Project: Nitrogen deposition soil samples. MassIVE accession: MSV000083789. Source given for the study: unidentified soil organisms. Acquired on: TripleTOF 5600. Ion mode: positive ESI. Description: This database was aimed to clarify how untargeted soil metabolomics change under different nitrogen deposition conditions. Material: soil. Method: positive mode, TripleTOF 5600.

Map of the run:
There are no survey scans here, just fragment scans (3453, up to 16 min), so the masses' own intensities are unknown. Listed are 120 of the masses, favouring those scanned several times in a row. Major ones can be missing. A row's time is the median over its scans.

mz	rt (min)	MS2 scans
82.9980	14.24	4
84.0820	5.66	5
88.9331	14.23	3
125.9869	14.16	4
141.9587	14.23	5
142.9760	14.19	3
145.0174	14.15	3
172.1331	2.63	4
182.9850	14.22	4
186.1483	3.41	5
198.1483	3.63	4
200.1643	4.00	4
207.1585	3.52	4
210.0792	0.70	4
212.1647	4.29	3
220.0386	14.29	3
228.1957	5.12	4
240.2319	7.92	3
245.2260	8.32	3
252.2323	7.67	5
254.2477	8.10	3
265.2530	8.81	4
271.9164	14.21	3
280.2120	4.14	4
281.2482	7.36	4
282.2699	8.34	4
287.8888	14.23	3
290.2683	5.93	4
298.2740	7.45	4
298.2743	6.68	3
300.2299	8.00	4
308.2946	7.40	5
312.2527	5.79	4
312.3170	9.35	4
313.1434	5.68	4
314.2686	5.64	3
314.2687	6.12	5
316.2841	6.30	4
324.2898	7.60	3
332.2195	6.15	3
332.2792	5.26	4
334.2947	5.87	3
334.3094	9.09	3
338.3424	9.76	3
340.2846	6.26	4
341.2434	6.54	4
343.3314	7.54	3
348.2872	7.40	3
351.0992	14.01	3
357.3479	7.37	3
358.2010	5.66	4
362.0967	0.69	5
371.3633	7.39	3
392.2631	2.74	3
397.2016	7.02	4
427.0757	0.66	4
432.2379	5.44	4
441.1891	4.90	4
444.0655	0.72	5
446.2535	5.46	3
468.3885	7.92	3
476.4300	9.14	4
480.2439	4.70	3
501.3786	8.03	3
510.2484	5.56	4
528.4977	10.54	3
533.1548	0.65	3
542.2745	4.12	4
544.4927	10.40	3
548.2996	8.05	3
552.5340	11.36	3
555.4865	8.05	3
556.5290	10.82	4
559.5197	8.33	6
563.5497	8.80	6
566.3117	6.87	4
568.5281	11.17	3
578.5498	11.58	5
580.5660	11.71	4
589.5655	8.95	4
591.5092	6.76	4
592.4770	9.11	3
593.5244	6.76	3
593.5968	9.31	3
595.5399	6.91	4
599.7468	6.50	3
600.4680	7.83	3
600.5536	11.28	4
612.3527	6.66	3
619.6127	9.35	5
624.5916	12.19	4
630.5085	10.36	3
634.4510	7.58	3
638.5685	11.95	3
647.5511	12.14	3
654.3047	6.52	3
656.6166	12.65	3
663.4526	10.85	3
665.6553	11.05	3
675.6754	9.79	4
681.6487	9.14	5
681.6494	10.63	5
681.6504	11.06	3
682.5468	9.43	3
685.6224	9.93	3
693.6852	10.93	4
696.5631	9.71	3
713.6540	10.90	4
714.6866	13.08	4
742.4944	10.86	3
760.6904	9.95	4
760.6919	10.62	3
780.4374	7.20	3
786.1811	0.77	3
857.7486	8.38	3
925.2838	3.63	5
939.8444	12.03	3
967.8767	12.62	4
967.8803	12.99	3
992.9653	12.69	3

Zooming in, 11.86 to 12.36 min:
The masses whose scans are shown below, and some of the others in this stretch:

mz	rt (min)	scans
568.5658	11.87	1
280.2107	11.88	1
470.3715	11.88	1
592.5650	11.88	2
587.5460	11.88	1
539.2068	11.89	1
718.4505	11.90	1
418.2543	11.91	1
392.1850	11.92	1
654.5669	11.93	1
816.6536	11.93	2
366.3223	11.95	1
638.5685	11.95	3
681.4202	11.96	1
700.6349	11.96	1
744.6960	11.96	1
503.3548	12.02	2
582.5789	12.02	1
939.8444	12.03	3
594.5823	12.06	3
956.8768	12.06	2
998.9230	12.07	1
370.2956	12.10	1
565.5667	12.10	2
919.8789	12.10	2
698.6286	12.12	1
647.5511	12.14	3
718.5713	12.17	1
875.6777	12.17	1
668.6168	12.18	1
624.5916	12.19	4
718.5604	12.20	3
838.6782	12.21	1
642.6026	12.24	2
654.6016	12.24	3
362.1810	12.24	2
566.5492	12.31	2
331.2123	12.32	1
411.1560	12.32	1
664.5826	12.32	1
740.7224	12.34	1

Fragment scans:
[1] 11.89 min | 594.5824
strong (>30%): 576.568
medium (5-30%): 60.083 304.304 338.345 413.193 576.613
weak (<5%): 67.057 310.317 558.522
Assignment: Ion formula probably C38H76NO3+.
Peaks: 576.568: C38H74NO2+ (H2O lost)

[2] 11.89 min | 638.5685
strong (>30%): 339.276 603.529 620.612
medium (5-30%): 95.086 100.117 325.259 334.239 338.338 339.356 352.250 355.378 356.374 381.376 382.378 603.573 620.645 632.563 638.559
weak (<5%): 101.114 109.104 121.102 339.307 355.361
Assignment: Ion formula probably C39H76NO5+.

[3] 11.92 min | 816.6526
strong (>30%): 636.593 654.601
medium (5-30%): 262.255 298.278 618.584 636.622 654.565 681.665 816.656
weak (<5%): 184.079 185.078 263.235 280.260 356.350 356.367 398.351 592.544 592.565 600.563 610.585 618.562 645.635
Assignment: Tentatively the lipid HexCer 40:1;O4 (C46H89NO10, [M+H]+).
Peaks: 618.584: C40H76NO3+; 636.593: C40H78NO4+; 636.622: C45H80O+•; 654.565: C39H76NO6+; 654.601: C40H80NO5+; 816.656: C46H90NO10+ precursor

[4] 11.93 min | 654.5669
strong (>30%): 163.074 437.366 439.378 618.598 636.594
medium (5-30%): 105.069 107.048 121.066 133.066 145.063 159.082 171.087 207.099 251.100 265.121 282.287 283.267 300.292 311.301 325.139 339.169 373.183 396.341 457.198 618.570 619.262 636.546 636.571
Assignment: Precursor ion composition C39H76NO6+; no structure assigned.
Peaks: 105.069: C8H9+; 439.378: C27H51O4+

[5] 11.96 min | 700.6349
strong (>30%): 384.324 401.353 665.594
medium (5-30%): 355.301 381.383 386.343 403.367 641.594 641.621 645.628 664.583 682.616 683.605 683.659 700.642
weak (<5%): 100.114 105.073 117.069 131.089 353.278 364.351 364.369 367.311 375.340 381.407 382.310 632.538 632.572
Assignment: Ion formula probably C44H82N3O3+.
Peaks: 355.301: C25H39O+; 381.383: C24H49N2O+; 386.343: C26H44NO+; 401.353: C26H45N2O+; 403.367: C26H47N2O+; 632.572: C39H74N3O3+ (C5H8 lost); 641.594: C42H77N2O2+ (C2H5NO lost); 645.628: C42H81N2O2+ (C2HNO lost); 665.594: C44H77N2O2+ (H2O + NH3 lost); 683.605: C44H79N2O3+ (NH3 lost); 700.642: C44H82N3O3+ precursor

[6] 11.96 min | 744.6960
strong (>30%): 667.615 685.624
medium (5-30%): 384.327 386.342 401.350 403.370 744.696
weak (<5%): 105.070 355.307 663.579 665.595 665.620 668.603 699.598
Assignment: Mass differences fit C3H9N to 685.624. Ranked ion formulas (unconfirmed): C47H90N3O3+ 0.47.

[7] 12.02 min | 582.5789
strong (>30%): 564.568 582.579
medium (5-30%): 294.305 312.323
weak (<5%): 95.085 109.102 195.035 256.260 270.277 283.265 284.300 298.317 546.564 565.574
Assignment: Likely formula C37H75NO3 ([M+H]+, ion C37H76NO3+). Class: Sphingolipids.
Peaks: 95.085: C7H11+; 270.277: C17H36NO+; 564.568: C37H74NO2+ (H2O lost); 582.579: C37H76NO3+ precursor

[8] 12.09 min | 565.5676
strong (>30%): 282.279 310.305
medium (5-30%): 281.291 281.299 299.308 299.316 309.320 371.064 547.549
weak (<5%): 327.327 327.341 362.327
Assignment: Ion formula probably C36H73N2O2+. The call may need more than this one scan.

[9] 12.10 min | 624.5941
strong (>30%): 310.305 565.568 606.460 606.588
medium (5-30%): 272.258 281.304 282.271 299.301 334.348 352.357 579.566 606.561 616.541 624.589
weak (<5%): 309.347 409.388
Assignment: Ion formula probably C39H78NO4+. This scan alone may not settle the call. Some main peaks are unassigned, so the spectrum may be mixed.

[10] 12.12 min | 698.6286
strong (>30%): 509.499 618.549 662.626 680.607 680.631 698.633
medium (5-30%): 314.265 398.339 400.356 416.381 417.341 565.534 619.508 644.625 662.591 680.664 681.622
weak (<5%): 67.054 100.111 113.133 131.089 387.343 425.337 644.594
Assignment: Ion formula probably C42H84NO6+.

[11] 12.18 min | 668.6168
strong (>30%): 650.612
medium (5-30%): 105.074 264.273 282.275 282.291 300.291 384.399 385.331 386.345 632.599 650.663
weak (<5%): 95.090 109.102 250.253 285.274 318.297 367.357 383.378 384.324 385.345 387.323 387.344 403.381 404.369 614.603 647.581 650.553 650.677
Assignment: Ion formula probably C41H82NO5+. This scan alone may not settle the call.

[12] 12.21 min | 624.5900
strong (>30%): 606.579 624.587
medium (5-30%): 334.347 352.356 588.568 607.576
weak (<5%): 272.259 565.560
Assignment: The ion is C39H78NO4+.
Peaks: 272.259: C16H34NO2+; 334.347: C23H44N+; 352.356: C23H46NO+; 588.568: C39H74NO2+ (2 H2O lost); 606.579: C39H76NO3+ (H2O lost); 624.587: C39H78NO4+ precursor

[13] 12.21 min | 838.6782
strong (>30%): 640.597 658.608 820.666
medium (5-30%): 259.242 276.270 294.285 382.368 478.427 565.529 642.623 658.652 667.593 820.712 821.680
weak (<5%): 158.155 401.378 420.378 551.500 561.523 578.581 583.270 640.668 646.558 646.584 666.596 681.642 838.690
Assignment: Likely formula C49H91NO9 ([M+H]+, ion C49H92NO9+). Class: Sphingolipids.
Peaks: 259.242: C19H31+; 276.270: C19H34N+; 382.368: C24H48NO2+; 478.427: C30H56NO3+; 658.652: C44H84NO2+; 820.666: C49H90NO8+ (H2O lost)

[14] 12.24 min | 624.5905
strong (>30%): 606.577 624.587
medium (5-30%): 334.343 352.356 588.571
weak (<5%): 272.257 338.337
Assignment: Ion formula probably C39H78NO4+. This scan alone may not settle the call.

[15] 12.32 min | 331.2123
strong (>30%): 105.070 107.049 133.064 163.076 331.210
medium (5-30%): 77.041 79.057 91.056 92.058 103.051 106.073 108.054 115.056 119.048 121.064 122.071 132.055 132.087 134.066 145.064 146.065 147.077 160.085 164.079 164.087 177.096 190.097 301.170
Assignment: By mass alone: 122.071 C6H8N3+, 105.070 C8H9+.

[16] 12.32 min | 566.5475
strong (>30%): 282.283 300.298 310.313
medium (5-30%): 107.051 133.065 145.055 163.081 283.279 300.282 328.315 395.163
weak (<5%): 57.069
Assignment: Ion formula probably C36H72NO3+. This scan alone may not settle the call. Some main peaks are unassigned, so the spectrum may be mixed.

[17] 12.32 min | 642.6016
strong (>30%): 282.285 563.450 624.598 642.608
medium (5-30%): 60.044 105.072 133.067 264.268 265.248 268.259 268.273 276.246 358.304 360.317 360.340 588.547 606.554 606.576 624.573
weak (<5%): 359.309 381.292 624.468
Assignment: Ion formula probably C39H80NO5+. This scan alone may not settle the call.

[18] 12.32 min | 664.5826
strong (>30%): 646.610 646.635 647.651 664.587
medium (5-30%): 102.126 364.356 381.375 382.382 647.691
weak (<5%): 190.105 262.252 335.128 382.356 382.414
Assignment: Ion formula probably C39H79NNaO5+. Another ion of the same compound would help confirm this.

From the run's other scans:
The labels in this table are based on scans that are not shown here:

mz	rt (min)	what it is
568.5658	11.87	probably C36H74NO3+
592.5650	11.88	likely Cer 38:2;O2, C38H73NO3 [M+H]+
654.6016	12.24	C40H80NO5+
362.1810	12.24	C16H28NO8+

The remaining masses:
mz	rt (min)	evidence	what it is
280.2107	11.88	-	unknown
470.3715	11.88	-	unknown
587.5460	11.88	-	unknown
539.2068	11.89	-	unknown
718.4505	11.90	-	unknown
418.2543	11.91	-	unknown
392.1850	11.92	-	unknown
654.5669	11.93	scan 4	C39H76NO6+
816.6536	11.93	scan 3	tentatively HexCer 40:1;O4, C46H89NO10 [M+H]+
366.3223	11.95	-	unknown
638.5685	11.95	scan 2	tentatively C39H76NO5+
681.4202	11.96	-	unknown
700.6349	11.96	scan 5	tentatively C44H82N3O3+
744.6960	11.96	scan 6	unknown
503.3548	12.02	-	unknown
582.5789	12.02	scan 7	probably C37H75NO3 [M+H]+
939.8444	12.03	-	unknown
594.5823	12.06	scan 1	tentatively C38H76NO3+
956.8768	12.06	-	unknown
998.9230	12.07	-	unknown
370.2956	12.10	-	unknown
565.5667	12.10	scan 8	tentatively C36H73N2O2+
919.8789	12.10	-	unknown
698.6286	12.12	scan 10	tentatively C42H84NO6+
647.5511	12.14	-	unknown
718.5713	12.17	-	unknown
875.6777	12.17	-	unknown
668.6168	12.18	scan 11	tentatively C41H82NO5+
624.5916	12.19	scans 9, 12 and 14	tentatively C39H78NO4+ (the spectrum may be mixed)
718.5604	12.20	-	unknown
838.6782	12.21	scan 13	probably C49H91NO9 [M+H]+
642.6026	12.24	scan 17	tentatively C39H80NO5+
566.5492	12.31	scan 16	tentatively C36H72NO3+ (the spectrum may be mixed)
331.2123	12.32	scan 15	unknown
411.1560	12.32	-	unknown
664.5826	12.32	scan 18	tentatively C39H79NNaO5+
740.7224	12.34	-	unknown